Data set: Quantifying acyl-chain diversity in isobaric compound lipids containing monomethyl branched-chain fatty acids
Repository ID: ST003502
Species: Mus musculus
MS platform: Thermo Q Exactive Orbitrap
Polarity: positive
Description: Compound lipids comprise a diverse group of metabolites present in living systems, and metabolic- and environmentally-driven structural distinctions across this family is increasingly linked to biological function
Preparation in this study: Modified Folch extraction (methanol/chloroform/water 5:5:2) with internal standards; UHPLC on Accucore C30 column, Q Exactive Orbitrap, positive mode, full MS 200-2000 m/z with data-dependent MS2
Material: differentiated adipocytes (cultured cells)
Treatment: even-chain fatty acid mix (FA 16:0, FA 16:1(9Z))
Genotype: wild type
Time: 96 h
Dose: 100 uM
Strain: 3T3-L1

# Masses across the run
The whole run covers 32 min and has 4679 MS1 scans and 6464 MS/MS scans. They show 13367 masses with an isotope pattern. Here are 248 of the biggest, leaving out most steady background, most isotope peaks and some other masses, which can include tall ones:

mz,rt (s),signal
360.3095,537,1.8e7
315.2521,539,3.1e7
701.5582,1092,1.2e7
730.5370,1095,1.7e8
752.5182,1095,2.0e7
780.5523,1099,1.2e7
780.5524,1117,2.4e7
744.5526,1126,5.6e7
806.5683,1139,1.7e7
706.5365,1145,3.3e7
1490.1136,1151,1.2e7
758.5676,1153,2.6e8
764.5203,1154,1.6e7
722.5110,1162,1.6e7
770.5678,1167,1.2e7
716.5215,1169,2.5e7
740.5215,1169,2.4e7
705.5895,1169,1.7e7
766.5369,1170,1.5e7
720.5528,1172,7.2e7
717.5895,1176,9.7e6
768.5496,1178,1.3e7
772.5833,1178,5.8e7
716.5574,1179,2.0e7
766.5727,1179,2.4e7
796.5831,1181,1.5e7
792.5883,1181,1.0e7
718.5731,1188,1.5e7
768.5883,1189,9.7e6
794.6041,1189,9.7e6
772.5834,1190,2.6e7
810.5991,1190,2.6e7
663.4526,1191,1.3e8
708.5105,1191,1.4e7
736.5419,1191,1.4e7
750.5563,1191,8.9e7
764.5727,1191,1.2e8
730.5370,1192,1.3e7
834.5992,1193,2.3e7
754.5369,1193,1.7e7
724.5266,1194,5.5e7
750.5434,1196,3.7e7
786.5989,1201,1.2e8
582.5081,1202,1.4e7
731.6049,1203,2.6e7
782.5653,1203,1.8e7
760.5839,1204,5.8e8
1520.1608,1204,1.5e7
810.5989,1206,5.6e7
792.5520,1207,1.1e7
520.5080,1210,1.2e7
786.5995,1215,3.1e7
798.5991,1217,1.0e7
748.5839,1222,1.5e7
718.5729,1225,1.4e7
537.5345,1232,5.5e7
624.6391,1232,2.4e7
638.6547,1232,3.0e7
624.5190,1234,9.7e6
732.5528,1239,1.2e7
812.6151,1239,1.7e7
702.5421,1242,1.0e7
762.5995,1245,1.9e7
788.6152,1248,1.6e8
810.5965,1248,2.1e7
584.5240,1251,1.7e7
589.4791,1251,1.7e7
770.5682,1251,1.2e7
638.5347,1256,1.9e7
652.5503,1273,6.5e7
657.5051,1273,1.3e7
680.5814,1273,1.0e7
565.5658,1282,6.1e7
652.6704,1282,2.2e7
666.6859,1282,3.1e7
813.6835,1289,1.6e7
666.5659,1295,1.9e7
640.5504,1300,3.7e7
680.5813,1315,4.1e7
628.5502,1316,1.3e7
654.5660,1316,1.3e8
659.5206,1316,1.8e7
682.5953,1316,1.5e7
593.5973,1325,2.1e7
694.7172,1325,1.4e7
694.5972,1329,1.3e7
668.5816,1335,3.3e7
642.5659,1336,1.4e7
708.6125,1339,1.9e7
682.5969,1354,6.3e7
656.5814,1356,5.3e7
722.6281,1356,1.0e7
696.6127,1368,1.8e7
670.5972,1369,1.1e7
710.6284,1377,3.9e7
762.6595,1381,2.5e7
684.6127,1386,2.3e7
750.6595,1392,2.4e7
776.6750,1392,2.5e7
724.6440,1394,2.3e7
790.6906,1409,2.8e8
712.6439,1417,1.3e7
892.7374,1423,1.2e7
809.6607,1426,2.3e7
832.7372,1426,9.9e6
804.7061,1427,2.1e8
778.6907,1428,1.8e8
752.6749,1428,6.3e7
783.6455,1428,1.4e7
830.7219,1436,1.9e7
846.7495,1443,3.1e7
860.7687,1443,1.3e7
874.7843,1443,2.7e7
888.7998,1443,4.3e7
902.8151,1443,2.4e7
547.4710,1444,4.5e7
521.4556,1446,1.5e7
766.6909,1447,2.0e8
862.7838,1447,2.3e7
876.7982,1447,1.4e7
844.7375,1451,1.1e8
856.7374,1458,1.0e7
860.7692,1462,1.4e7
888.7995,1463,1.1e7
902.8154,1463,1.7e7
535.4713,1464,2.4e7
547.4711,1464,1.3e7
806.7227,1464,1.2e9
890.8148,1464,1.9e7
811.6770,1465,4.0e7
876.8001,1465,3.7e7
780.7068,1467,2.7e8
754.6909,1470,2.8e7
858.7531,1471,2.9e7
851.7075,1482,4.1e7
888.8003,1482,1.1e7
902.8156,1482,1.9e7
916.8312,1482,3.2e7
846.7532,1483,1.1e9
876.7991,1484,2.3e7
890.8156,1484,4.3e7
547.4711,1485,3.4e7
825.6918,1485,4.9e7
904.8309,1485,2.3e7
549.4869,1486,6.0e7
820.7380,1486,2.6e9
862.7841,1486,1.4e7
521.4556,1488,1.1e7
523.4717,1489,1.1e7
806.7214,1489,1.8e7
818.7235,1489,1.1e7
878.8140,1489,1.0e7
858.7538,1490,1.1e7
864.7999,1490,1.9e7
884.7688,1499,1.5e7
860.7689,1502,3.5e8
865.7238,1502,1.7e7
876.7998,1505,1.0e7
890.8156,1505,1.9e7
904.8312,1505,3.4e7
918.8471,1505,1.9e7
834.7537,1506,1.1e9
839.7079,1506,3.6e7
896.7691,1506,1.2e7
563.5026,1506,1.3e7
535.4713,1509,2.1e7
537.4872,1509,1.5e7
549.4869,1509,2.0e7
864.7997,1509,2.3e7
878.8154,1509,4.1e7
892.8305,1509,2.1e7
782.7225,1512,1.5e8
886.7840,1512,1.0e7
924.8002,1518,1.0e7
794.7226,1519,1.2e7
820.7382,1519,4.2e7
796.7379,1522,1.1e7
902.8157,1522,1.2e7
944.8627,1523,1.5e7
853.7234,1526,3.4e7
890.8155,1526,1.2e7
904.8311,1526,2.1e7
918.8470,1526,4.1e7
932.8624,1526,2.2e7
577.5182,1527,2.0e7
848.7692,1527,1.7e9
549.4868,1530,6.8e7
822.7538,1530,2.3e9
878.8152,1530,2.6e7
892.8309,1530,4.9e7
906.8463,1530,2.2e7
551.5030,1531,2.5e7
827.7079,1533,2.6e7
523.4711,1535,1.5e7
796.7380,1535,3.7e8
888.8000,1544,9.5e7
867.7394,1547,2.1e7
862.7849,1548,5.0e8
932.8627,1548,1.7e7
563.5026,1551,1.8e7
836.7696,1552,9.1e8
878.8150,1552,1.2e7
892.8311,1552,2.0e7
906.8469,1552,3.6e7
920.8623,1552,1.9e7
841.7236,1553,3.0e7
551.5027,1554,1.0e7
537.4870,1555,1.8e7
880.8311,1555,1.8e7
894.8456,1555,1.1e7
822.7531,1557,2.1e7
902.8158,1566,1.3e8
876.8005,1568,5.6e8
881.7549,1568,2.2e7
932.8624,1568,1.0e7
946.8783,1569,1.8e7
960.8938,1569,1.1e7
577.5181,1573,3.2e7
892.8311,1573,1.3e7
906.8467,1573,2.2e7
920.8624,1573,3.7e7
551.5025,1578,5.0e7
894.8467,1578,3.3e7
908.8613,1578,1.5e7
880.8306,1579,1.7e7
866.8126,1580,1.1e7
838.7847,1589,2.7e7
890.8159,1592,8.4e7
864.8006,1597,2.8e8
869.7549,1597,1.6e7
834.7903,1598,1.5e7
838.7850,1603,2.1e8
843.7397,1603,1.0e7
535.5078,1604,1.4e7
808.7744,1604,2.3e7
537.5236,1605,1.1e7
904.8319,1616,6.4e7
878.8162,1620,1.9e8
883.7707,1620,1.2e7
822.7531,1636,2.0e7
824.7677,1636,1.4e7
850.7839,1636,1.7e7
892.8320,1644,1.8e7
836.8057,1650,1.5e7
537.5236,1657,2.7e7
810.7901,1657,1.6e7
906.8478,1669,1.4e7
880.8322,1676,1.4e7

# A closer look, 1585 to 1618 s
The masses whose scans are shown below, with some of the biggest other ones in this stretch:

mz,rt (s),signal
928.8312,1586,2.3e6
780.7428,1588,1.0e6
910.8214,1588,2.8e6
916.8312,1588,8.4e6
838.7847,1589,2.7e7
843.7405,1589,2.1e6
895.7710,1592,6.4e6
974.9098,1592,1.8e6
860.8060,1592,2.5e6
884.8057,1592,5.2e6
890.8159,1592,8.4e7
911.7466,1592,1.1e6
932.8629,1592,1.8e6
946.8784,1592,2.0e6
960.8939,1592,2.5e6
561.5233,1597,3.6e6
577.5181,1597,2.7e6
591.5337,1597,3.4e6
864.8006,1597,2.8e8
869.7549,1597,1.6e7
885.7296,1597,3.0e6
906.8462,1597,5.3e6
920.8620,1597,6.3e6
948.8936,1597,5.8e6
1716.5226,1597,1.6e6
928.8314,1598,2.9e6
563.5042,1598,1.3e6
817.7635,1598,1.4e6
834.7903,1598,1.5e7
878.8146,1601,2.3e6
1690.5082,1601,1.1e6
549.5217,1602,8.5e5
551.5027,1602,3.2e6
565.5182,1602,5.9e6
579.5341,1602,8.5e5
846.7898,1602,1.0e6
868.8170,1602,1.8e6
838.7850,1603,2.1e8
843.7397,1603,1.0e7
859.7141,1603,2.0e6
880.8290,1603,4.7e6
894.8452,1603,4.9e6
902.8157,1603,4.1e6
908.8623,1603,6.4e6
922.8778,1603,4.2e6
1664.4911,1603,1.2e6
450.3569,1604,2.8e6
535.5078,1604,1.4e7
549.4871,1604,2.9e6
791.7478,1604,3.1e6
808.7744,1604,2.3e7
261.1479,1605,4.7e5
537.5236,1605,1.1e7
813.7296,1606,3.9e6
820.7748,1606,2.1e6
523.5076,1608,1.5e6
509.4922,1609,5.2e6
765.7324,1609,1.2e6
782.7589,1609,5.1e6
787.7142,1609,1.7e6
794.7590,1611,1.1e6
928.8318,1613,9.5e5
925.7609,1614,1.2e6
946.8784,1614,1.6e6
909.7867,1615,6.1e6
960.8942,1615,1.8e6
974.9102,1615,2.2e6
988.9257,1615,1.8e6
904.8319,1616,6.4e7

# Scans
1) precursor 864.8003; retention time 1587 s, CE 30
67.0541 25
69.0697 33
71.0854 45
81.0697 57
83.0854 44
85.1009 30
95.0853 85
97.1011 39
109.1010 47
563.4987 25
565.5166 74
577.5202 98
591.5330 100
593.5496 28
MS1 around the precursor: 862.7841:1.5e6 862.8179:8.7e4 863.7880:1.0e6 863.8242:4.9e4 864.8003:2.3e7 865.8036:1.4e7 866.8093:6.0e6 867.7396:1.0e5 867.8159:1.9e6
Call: [M+NH4]+ of TG 51:1, C54H102O6 (rule-based lipid annotation).
Peak formulas, by exact mass: m/z 67.0541 C5H7+; m/z 69.0697 C5H9+; m/z 71.0854 C5H11+; m/z 81.0697 C6H9+; m/z 83.0854 C6H11+; m/z 85.1009 C6H13+; m/z 95.0853 C7H11+; m/z 97.1011 C7H13+; m/z 109.1010 C8H13+; m/z 565.5166 C36H69O4+; m/z 591.5330 C38H71O4+; m/z 593.5496 C38H73O4+

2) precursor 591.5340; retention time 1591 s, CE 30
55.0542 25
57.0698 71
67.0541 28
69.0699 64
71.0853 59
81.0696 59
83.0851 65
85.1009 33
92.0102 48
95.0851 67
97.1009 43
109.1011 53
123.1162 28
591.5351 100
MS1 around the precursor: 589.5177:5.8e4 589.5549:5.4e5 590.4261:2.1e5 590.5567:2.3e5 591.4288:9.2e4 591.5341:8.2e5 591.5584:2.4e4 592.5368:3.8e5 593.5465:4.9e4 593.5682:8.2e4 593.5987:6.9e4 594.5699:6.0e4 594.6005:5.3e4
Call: Comes out with scan 1, whose fragments include this mass, so it may be a piece formed before the scan. Going by this scan only: Ion formula C38H71O4+; adduct and structure open. (p = 1.00). Likely class: Glycerolipids.
Peak formulas, by exact mass: m/z 55.0542 C4H7+; m/z 57.0698 C4H9+; m/z 67.0541 C5H7+; m/z 69.0699 C5H9+; m/z 71.0853 C5H11+; m/z 81.0696 C6H9+; m/z 83.0851 C6H11+; m/z 85.1009 C6H13+; m/z 95.0851 C7H11+; m/z 97.1009 C7H13+; m/z 109.1011 C8H13+; m/z 123.1162 C9H15+; m/z 591.5351 C38H71O4+ (precursor)

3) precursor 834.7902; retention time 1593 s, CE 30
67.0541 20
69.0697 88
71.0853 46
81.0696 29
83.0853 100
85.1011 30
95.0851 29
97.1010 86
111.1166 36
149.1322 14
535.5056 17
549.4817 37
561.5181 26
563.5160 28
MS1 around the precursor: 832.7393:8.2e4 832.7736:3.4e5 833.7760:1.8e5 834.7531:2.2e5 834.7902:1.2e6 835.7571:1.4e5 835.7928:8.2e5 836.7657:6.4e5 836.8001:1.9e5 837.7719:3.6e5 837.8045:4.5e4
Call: Likely formula C53H100O5 ([M+NH4]+, ion C53H104NO5+). (p = 0.94).
Peak formulas, by exact mass: m/z 67.0541 C5H7+; m/z 69.0697 C5H9+; m/z 71.0853 C5H11+; m/z 81.0696 C6H9+; m/z 83.0853 C6H11+; m/z 85.1011 C6H13+; m/z 95.0851 C7H11+; m/z 97.1010 C7H13+; m/z 111.1166 C8H15+; m/z 149.1322 C11H17+; m/z 535.5056 C35H67O3+

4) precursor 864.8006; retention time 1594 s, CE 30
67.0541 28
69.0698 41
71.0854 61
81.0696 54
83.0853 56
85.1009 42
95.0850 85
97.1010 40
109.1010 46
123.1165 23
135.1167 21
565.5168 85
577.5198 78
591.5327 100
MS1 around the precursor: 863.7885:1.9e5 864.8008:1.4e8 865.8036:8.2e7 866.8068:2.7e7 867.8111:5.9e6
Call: [M+NH4]+ of TG 51:1, C54H102O6 (rule-based lipid annotation).
Peak formulas, by exact mass: m/z 67.0541 C5H7+; m/z 69.0698 C5H9+; m/z 71.0854 C5H11+; m/z 81.0696 C6H9+; m/z 83.0853 C6H11+; m/z 85.1009 C6H13+; m/z 95.0850 C7H11+; m/z 97.1010 C7H13+; m/z 109.1010 C8H13+; m/z 123.1165 C9H15+; m/z 135.1167 C10H15+; m/z 565.5168 C36H69O4+; m/z 591.5327 C38H71O4+

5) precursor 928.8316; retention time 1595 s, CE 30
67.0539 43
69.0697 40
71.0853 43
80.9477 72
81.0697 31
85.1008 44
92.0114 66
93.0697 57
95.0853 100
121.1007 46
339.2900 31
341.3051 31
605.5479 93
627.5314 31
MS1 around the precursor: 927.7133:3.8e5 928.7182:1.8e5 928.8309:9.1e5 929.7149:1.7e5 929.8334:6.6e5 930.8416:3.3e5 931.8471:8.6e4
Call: Ion formula C59H110NO6+; adduct and structure open. (p = 0.98). Likely class: Glycerolipids.
Peak formulas, by exact mass: m/z 67.0539 C5H7+; m/z 69.0697 C5H9+; m/z 71.0853 C5H11+; m/z 81.0697 C6H9+; m/z 85.1008 C6H13+; m/z 93.0697 C7H9+; m/z 95.0853 C7H11+; m/z 121.1007 C9H13+; m/z 339.2900 C24H37N+•; m/z 341.3051 C21H41O3+; m/z 605.5479 C39H73O4+; m/z 627.5314 C41H71O4+

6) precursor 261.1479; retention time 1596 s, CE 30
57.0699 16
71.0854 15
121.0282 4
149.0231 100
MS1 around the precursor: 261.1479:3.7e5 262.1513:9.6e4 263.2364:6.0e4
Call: Ion formula C16H21O3+; adduct and structure open. (p = 1.00). Likely class: Benzene and substituted derivatives.
Peak formulas, by exact mass: m/z 57.0699 C4H9+; m/z 71.0854 C5H11+; m/z 121.0282 C7H5O2+; m/z 149.0231 C8H5O3+

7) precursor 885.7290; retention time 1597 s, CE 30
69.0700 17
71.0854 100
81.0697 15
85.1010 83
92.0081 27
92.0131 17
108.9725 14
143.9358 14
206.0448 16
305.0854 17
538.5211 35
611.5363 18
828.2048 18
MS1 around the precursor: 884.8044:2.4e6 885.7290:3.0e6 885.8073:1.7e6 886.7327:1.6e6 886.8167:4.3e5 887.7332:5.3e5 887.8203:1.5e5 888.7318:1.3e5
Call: Comes out with scan 1, and together they fit one molecule, C54H102O6, as [M+NH4]+ there and [M+K]+ here. So this ion is probably C54H102KO6+.
Peak formulas, by exact mass: m/z 69.0700 C5H9+; m/z 71.0854 C5H11+; m/z 81.0697 C6H9+; m/z 85.1010 C6H13+

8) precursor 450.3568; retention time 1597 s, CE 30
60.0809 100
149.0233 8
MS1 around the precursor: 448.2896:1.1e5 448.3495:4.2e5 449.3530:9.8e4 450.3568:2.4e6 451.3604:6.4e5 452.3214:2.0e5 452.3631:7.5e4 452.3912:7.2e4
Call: Ion formula C27H48NO4+; adduct and structure open. (p = 0.97).
Peak formulas, by exact mass: m/z 60.0809 C3H10N+; m/z 149.0233 C8H5O3+

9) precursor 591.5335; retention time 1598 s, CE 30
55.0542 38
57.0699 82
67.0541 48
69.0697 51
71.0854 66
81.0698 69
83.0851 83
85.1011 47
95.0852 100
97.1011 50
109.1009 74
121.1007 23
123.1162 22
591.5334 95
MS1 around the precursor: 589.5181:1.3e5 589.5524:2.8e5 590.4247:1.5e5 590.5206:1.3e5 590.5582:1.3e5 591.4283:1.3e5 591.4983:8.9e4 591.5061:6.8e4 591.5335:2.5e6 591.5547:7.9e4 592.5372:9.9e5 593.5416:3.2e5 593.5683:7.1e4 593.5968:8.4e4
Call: Elutes with scan 1, which has this ion among its fragments, so it may be a piece broken off in the ion source. From this scan alone: Ion formula C38H71O4+; adduct and structure open. (p = 1.00).
Peak formulas, by exact mass: m/z 55.0542 C4H7+; m/z 57.0699 C4H9+; m/z 67.0541 C5H7+; m/z 69.0697 C5H9+; m/z 71.0854 C5H11+; m/z 81.0698 C6H9+; m/z 83.0851 C6H11+; m/z 85.1011 C6H13+; m/z 95.0852 C7H11+; m/z 97.1011 C7H13+; m/z 109.1009 C8H13+; m/z 121.1007 C9H13+; m/z 123.1162 C9H15+; m/z 591.5334 C38H71O4+ (precursor)

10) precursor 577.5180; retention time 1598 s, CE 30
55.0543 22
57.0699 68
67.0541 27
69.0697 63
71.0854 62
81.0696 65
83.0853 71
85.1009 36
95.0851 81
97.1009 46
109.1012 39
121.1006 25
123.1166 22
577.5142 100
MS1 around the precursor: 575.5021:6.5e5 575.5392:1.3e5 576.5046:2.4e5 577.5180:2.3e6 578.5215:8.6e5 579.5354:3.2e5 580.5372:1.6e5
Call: Ion formula C37H69O4+; adduct and structure open. (p = 1.00). Likely class: Glycerolipids.
Peak formulas, by exact mass: m/z 55.0543 C4H7+; m/z 57.0699 C4H9+; m/z 67.0541 C5H7+; m/z 69.0697 C5H9+; m/z 71.0854 C5H11+; m/z 81.0696 C6H9+; m/z 83.0853 C6H11+; m/z 85.1009 C6H13+; m/z 95.0851 C7H11+; m/z 97.1009 C7H13+; m/z 109.1012 C8H13+; m/z 121.1006 C9H13+; m/z 123.1166 C9H15+; m/z 577.5142 C37H69O4+ (precursor)

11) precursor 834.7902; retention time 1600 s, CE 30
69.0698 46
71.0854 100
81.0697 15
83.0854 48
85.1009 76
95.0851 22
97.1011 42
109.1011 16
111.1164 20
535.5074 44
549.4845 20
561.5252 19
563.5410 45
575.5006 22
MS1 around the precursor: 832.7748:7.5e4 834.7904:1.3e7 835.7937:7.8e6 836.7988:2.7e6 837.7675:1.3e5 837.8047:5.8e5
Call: Likely formula C53H100O5 ([M+NH4]+, ion C53H104NO5+). (p = 0.98). Likely class: Glycerolipids.
Peak formulas, by exact mass: m/z 69.0698 C5H9+; m/z 71.0854 C5H11+; m/z 81.0697 C6H9+; m/z 83.0854 C6H11+; m/z 85.1009 C6H13+; m/z 95.0851 C7H11+; m/z 97.1011 C7H13+; m/z 109.1011 C8H13+; m/z 111.1164 C8H15+; m/z 535.5074 C35H67O3+; m/z 549.4845 C35H65O4+

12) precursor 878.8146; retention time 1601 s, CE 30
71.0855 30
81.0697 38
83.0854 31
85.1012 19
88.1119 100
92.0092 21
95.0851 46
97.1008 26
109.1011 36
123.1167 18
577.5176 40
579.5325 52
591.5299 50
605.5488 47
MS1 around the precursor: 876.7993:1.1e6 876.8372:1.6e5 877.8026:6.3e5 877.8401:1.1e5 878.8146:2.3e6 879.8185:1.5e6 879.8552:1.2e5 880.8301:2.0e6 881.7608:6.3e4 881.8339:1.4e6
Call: Ion formula C55H108NO6+; adduct and structure open. (p = 0.99). Likely class: Glycerolipids.
Peak formulas, by exact mass: m/z 71.0855 C5H11+; m/z 81.0697 C6H9+; m/z 83.0854 C6H11+; m/z 85.1012 C6H13+; m/z 95.0851 C7H11+; m/z 97.1008 C7H13+; m/z 109.1011 C8H13+; m/z 123.1167 C9H15+; m/z 577.5176 C37H69O4+; m/z 579.5325 C37H71O4+; m/z 605.5488 C39H73O4+

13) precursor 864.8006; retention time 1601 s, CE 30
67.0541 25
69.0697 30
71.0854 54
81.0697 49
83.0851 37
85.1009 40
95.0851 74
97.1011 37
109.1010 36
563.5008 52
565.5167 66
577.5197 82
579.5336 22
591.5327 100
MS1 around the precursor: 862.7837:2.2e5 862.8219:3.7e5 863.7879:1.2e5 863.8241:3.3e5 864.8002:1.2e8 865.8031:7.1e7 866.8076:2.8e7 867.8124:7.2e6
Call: triacylglycerol; TG 51:1; C54H102O6; [M+NH4]+.
Peak formulas, by exact mass: m/z 67.0541 C5H7+; m/z 69.0697 C5H9+; m/z 71.0854 C5H11+; m/z 81.0697 C6H9+; m/z 83.0851 C6H11+; m/z 85.1009 C6H13+; m/z 95.0851 C7H11+; m/z 97.1011 C7H13+; m/z 109.1010 C8H13+; m/z 563.5008 C36H67O4+; m/z 565.5167 C36H69O4+; m/z 579.5336 C37H71O4+; m/z 591.5327 C38H71O4+

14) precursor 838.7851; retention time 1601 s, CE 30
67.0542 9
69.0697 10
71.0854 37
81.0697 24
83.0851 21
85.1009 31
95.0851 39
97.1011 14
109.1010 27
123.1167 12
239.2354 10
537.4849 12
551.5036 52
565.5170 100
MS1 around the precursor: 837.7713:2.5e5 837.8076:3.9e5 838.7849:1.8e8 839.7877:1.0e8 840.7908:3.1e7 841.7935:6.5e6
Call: triacylglycerol; TG 49:0; C52H100O6; [M+NH4]+.
Peak formulas, by exact mass: m/z 67.0542 C5H7+; m/z 69.0697 C5H9+; m/z 71.0854 C5H11+; m/z 81.0697 C6H9+; m/z 83.0851 C6H11+; m/z 85.1009 C6H13+; m/z 95.0851 C7H11+; m/z 97.1011 C7H13+; m/z 109.1010 C8H13+; m/z 123.1167 C9H15+; m/z 239.2354 C16H31O+; m/z 537.4849 C34H65O4+; m/z 551.5036 C35H67O4+; m/z 565.5170 C36H69O4+

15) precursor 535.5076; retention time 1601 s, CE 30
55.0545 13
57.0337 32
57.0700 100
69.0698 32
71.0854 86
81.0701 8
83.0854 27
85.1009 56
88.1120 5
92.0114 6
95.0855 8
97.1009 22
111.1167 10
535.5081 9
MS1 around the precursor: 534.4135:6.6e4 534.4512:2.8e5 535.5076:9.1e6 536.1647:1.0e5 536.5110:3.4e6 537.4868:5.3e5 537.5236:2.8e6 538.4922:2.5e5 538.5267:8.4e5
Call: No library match. Formula candidates: C35H67O3+, score 0.90. If C35H67O3+: assigned product ions: 111.1167 C8H15+, 97.1009 C7H13+, 95.0855 C7H11+, 85.1009 C6H13+, 83.0854 C6H11+, 81.0701 C6H9+, 71.0854 C5H11+, 69.0698 C5H9+, 57.0700 C4H9+, 57.0337 C3H5O+, 55.0545 C4H7+.

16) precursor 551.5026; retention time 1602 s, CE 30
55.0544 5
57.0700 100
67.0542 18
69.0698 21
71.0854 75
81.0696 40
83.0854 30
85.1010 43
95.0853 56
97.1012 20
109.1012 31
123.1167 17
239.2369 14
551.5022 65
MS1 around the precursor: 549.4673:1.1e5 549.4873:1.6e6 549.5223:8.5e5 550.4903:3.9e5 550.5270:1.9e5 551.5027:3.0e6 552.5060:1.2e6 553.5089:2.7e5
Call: Ion formula C35H67O4+; adduct and structure open. (p = 1.00). Likely class: Glycerolipids.
Peak formulas, by exact mass: m/z 55.0544 C4H7+; m/z 57.0700 C4H9+; m/z 67.0542 C5H7+; m/z 69.0698 C5H9+; m/z 71.0854 C5H11+; m/z 81.0696 C6H9+; m/z 83.0854 C6H11+; m/z 85.1010 C6H13+; m/z 95.0853 C7H11+; m/z 97.1012 C7H13+; m/z 109.1012 C8H13+; m/z 123.1167 C9H15+; m/z 239.2369 C16H31O+; m/z 551.5022 C35H67O4+ (precursor)

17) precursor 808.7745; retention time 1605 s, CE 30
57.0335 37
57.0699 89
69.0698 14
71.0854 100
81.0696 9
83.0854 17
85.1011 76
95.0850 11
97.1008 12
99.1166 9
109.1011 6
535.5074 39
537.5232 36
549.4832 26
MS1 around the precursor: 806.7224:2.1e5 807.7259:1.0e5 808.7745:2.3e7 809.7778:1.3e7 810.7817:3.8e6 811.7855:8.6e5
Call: Likely formula C51H98O5 ([M+NH4]+, ion C51H102NO5+). (p = 0.98). Likely class: Glycerolipids.
Peak formulas, by exact mass: m/z 57.0335 C3H5O+; m/z 57.0699 C4H9+; m/z 69.0698 C5H9+; m/z 71.0854 C5H11+; m/z 81.0696 C6H9+; m/z 83.0854 C6H11+; m/z 85.1011 C6H13+; m/z 95.0850 C7H11+; m/z 97.1008 C7H13+; m/z 99.1166 C7H15+; m/z 109.1011 C8H13+; m/z 535.5074 C35H67O3+; m/z 537.5232 C35H69O3+

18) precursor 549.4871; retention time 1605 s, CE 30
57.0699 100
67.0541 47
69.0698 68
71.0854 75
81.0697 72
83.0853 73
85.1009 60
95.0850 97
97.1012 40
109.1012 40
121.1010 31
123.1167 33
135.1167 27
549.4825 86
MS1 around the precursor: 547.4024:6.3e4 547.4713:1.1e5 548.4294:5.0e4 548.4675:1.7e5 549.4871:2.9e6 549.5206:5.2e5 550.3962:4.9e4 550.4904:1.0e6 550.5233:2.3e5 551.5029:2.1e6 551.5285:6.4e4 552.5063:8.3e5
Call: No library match. No formula scored well. Small ions: 135.1167 C10H15+, 123.1167 C9H15+, 121.1010 C9H13+, 109.1012 C8H13+, 97.1012 C7H13+, 95.0850 C7H11+, 85.1009 C6H13+, 83.0853 C6H11+, 81.0697 C6H9+, 71.0854 C5H11+, 69.0698 C5H9+, 67.0541 C5H7+, 57.0699 C4H9+.

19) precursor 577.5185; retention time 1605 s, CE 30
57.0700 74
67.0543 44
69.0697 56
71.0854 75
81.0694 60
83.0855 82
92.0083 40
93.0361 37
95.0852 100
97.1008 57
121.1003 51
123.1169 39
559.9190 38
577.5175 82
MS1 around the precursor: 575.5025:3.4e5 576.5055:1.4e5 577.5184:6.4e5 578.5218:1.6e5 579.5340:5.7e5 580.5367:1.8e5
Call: Best ion formula, uncertain: C37H69O4+.
Peak formulas, by exact mass: m/z 57.0700 C4H9+; m/z 67.0543 C5H7+; m/z 69.0697 C5H9+; m/z 71.0854 C5H11+; m/z 81.0694 C6H9+; m/z 83.0855 C6H11+; m/z 95.0852 C7H11+; m/z 97.1008 C7H13+; m/z 121.1003 C9H13+; m/z 123.1169 C9H15+; m/z 577.5175 C37H69O4+ (precursor)

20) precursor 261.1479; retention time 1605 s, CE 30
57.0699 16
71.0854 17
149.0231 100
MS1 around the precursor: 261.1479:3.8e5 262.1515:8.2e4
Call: Ion formula C16H21O3+; adduct and structure open. (p = 1.00). Likely class: Benzene and substituted derivatives.
Peak formulas, by exact mass: m/z 57.0699 C4H9+; m/z 71.0854 C5H11+; m/z 149.0231 C8H5O3+

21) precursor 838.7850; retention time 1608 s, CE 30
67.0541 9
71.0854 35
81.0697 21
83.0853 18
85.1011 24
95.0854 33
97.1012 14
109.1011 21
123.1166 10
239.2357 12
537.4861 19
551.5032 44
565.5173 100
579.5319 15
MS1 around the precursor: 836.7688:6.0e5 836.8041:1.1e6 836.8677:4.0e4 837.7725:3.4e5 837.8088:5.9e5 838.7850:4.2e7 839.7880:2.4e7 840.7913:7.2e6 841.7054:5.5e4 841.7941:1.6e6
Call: Lipid: TG 49:0 (C52H100O6, [M+NH4]+).
Peak formulas, by exact mass: m/z 67.0541 C5H7+; m/z 71.0854 C5H11+; m/z 81.0697 C6H9+; m/z 83.0853 C6H11+; m/z 85.1011 C6H13+; m/z 95.0854 C7H11+; m/z 97.1012 C7H13+; m/z 109.1011 C8H13+; m/z 123.1166 C9H15+; m/z 239.2357 C16H31O+; m/z 537.4861 C34H65O4+; m/z 551.5032 C35H67O4+; m/z 565.5173 C36H69O4+; m/z 579.5319 C37H71O4+

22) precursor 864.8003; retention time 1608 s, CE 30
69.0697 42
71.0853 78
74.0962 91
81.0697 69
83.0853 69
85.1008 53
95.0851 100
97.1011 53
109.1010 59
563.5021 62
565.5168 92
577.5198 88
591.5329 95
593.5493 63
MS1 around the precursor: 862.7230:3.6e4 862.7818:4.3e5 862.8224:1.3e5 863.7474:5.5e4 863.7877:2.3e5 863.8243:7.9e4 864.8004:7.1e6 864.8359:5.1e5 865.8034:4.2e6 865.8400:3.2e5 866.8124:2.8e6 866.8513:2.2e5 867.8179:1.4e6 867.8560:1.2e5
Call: Ion formula C54H106NO6+; adduct and structure open. (p = 1.00).
Peak formulas, by exact mass: m/z 69.0697 C5H9+; m/z 71.0853 C5H11+; m/z 81.0697 C6H9+; m/z 83.0853 C6H11+; m/z 85.1008 C6H13+; m/z 95.0851 C7H11+; m/z 97.1011 C7H13+; m/z 109.1010 C8H13+; m/z 563.5021 C36H67O4+; m/z 565.5168 C36H69O4+; m/z 591.5329 C38H71O4+; m/z 593.5493 C38H73O4+

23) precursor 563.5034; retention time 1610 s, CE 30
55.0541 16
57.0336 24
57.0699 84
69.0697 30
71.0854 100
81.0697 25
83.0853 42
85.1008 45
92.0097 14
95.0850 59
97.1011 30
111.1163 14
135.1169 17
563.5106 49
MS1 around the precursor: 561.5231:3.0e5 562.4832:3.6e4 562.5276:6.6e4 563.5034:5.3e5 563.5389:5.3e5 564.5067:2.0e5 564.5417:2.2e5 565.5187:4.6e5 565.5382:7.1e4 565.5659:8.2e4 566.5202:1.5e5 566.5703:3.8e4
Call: Ion formula C36H67O4+; adduct and structure open. (p = 0.99). Likely class: Glycerolipids.
Peak formulas, by exact mass: m/z 55.0541 C4H7+; m/z 57.0336 C3H5O+; m/z 57.0699 C4H9+; m/z 69.0697 C5H9+; m/z 71.0854 C5H11+; m/z 81.0697 C6H9+; m/z 83.0853 C6H11+; m/z 85.1008 C6H13+; m/z 95.0850 C7H11+; m/z 97.1011 C7H13+; m/z 111.1163 C8H15+; m/z 135.1169 C10H15+

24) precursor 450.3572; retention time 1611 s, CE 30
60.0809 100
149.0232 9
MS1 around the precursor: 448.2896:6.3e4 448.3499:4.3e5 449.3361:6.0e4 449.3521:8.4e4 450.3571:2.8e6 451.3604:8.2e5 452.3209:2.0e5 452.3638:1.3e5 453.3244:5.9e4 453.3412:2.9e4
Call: Ion formula C27H48NO4+; adduct and structure open. (p = 0.97).
Peak formulas, by exact mass: m/z 60.0809 C3H10N+; m/z 149.0232 C8H5O3+

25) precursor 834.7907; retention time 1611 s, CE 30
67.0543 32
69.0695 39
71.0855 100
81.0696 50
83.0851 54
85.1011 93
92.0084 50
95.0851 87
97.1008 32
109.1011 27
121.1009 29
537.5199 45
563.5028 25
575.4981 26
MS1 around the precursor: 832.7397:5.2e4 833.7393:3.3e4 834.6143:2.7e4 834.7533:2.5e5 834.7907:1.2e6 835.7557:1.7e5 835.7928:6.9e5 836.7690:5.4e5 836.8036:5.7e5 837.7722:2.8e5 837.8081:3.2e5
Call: Best ion formula, uncertain: C53H104NO5+.
Peak formulas, by exact mass: m/z 67.0543 C5H7+; m/z 69.0695 C5H9+; m/z 71.0855 C5H11+; m/z 81.0696 C6H9+; m/z 83.0851 C6H11+; m/z 85.1011 C6H13+; m/z 95.0851 C7H11+; m/z 97.1008 C7H13+; m/z 109.1011 C8H13+; m/z 121.1009 C9H13+; m/z 563.5028 C36H67O4+

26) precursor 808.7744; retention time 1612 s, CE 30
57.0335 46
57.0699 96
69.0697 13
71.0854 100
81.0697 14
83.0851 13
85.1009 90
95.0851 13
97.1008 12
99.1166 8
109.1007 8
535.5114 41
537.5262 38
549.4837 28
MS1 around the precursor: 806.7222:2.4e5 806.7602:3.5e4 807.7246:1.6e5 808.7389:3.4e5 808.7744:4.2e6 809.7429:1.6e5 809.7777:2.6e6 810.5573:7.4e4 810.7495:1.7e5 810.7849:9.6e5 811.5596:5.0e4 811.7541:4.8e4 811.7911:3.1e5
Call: Likely formula C51H98O5 ([M+NH4]+, ion C51H102NO5+). (p = 0.97).
Peak formulas, by exact mass: m/z 57.0335 C3H5O+; m/z 57.0699 C4H9+; m/z 69.0697 C5H9+; m/z 71.0854 C5H11+; m/z 81.0697 C6H9+; m/z 83.0851 C6H11+; m/z 85.1009 C6H13+; m/z 95.0851 C7H11+; m/z 97.1008 C7H13+; m/z 99.1166 C7H15+; m/z 109.1007 C8H13+

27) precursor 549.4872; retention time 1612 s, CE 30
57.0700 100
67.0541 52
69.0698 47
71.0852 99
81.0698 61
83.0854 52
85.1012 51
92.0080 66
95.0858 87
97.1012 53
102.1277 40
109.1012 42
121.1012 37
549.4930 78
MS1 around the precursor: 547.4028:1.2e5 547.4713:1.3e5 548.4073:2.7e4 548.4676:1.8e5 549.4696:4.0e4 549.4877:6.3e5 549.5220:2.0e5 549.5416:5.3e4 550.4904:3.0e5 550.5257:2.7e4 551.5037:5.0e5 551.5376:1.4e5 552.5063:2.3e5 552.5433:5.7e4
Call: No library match. No formula scored well. Small ions: 121.1012 C9H13+, 109.1012 C8H13+, 102.1277 C6H16N+, 97.1012 C7H13+, 95.0858 C7H11+, 85.1012 C6H13+, 83.0854 C6H11+, 81.0698 C6H9+, 71.0852 C5H11+, 69.0698 C5H9+, 67.0541 C5H7+, 57.0700 C4H9+.

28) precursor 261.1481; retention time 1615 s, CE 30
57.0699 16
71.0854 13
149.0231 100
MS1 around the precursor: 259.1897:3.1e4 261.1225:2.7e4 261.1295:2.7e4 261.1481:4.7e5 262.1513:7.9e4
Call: Ion formula C16H21O3+; adduct and structure open. (p = 1.00). Likely class: Benzene and substituted derivatives.
Peak formulas, by exact mass: m/z 57.0699 C4H9+; m/z 71.0854 C5H11+; m/z 149.0231 C8H5O3+

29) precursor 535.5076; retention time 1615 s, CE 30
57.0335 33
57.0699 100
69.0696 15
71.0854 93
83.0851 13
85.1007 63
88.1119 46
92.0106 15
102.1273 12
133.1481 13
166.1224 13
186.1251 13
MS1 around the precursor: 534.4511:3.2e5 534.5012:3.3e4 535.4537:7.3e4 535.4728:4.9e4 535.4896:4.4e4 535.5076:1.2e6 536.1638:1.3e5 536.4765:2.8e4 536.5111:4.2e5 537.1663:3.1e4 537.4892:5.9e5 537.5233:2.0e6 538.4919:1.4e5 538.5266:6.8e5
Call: Appears at about the same time as scan 17, which has this ion among its fragments, so it may be a piece formed before the scan. Going by this scan only: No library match. No formula scored well. Small ions: 166.1224 C10H16NO+, 102.1273 C6H16N+, 88.1119 C5H14N+, 85.1007 C6H13+, 83.0851 C6H11+, 71.0854 C5H11+, 69.0696 C5H9+, 57.0699 C4H9+, 57.0335 C3H5O+.

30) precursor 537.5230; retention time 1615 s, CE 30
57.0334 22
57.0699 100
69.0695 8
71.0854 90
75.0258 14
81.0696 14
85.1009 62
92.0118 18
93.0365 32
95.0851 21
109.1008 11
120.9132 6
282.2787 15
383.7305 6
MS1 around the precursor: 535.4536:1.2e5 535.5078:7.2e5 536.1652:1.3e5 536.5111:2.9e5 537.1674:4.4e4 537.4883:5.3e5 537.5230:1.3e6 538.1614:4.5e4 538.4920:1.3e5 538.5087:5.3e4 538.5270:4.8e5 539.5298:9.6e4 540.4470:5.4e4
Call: Elutes with scan 17, whose fragments include this mass, so it may be a piece broken off in the ion source. From this scan alone: Best ion formula, uncertain: C35H69O3+. (p = 0.60).
Peak formulas, by exact mass: m/z 57.0334 C3H5O+; m/z 57.0699 C4H9+; m/z 69.0695 C5H9+; m/z 71.0854 C5H11+; m/z 81.0696 C6H9+; m/z 85.1009 C6H13+; m/z 95.0851 C7H11+; m/z 109.1008 C8H13+

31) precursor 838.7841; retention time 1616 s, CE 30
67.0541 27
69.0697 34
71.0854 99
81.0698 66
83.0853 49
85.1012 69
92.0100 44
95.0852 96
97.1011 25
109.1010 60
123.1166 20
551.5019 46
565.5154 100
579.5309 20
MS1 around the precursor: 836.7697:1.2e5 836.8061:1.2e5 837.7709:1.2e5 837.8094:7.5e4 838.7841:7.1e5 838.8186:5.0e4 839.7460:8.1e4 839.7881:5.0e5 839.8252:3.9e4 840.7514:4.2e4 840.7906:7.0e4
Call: Ion formula C52H104NO6+; adduct and structure open. (p = 0.99). Likely class: Glycerolipids.
Peak formulas, by exact mass: m/z 67.0541 C5H7+; m/z 69.0697 C5H9+; m/z 71.0854 C5H11+; m/z 81.0698 C6H9+; m/z 83.0853 C6H11+; m/z 85.1012 C6H13+; m/z 95.0852 C7H11+; m/z 97.1011 C7H13+; m/z 109.1010 C8H13+; m/z 123.1166 C9H15+; m/z 551.5019 C35H67O4+

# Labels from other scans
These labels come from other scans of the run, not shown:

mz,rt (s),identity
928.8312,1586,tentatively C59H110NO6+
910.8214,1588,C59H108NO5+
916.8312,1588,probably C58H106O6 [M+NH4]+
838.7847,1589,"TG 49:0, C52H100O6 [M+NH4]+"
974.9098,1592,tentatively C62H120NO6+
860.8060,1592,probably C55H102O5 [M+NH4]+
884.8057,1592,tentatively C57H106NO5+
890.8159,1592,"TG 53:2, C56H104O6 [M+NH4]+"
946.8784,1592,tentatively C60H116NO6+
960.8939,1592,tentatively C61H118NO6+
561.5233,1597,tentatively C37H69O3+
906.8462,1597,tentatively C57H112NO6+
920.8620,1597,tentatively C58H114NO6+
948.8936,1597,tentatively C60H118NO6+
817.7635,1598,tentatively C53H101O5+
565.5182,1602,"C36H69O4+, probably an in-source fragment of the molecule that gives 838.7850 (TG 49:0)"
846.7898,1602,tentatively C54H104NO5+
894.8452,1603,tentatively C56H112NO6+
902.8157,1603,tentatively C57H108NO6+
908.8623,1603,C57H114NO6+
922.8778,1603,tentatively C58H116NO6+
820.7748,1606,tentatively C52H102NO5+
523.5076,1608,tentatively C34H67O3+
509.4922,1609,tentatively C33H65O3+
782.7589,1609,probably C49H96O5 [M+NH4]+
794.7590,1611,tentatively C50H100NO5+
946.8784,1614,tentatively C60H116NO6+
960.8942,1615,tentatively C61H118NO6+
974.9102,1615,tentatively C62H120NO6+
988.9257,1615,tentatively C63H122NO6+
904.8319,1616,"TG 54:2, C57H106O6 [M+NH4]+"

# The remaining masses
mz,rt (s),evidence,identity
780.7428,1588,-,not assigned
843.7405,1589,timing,probably [M+Na]+ of the molecule that gives 838.7847 (TG 49:0)
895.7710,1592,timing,probably [M+Na]+ of the molecule that gives 890.8159 (TG 53:2)
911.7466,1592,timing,probably [M+K]+ of the molecule that gives 890.8159 (TG 53:2)
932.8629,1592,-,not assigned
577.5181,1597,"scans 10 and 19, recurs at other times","C37H69O4+ (perhaps background, or a peak's tail)"
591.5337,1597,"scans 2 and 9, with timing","C38H71O4+, probably an in-source fragment of the molecule that gives 864.8006 (TG 51:1)"
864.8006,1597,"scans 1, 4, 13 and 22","TG 51:1, C54H102O6 [M+NH4]+"
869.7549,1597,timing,probably [M+Na]+ of the molecule that gives 864.8006 (TG 51:1)
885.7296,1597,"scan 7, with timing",probably [M+K]+ of the molecule that gives 864.8006 (TG 51:1)
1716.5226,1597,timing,probably [2M+Na]+ of the molecule that gives 864.8006 (TG 51:1)
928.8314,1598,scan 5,C59H110NO6+
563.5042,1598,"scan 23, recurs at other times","C36H67O4+ (perhaps background, or a peak's tail)"
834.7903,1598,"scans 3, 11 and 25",probably C53H100O5 [M+NH4]+
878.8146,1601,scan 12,C55H108NO6+
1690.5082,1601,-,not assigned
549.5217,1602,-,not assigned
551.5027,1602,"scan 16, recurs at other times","C35H67O4+ (perhaps background, or a peak's tail)"
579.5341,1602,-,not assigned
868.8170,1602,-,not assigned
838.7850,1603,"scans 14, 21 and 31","TG 49:0, C52H100O6 [M+NH4]+"
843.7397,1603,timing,probably [M+Na]+ of the molecule that gives 838.7850 (TG 49:0)
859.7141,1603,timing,probably [M+K]+ of the molecule that gives 838.7850 (TG 49:0)
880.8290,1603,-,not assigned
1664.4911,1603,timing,probably [2M+Na]+ of the molecule that gives 838.7850 (TG 49:0)
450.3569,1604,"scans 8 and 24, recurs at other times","C27H48NO4+ (perhaps background, or a peak's tail)"
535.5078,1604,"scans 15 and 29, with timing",probably an in-source fragment of the molecule that gives 808.7744 (C51H98O5)
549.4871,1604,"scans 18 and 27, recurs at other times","not assigned (perhaps background, or a peak's tail)"
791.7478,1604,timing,probably [M+H]+ of the molecule that gives 808.7744 (C51H98O5)
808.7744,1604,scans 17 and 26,probably C51H98O5 [M+NH4]+
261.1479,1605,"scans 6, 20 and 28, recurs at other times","C16H21O3+ (perhaps background, or a peak's tail)"
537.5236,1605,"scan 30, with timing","C35H69O3+, probably an in-source fragment of the molecule that gives 808.7744 (C51H98O5)"
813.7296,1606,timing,probably [M+Na]+ of the molecule that gives 808.7744 (C51H98O5)
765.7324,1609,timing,probably [M+H]+ of the molecule that gives 782.7589 (C49H96O5)
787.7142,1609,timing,probably [M+Na]+ of the molecule that gives 782.7589 (C49H96O5)
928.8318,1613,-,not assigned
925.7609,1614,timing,probably [M+K]+ of the molecule that gives 904.8319 (TG 54:2)
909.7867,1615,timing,probably [M+Na]+ of the molecule that gives 904.8319 (TG 54:2)

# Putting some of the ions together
- At 1589 s, 2 masses probably come from one molecule, TG 49:0 (C52H100O6): 838.7847 [M+NH4]+ and 843.7405 [M+Na]+.
- At 1592 s, 3 masses probably come from one molecule, TG 53:2 (C56H104O6): 890.8159 [M+NH4]+, 895.7710 [M+Na]+ and 911.7466 [M+K]+.
- At 1597 s, 5 masses probably come from one molecule, TG 51:1 (C54H102O6): 864.8006 [M+NH4]+, 869.7549 [M+Na]+, 885.7296 [M+K]+, 1716.5226 [2M+Na]+ and 591.5337 fragment.
- At 1603 s, 5 masses probably come from one molecule, TG 49:0 (C52H100O6): 838.7850 [M+NH4]+, 843.7397 [M+Na]+, 859.7141 [M+K]+, 1664.4911 [2M+Na]+ and 565.5182 fragment.
- At 1604 s, 5 masses probably come from one molecule, C51H98O5: 808.7744 [M+NH4]+, 791.7478 [M+H]+, 813.7296 [M+Na]+, 535.5078 fragment and 537.5236 fragment.
- At 1609 s, 3 masses probably come from one molecule, C49H96O5: 782.7589 [M+NH4]+, 765.7324 [M+H]+ and 787.7142 [M+Na]+.
- At 1616 s, 3 masses probably come from one molecule, TG 54:2 (C57H106O6): 904.8319 [M+NH4]+, 909.7867 [M+Na]+ and 925.7609 [M+K]+.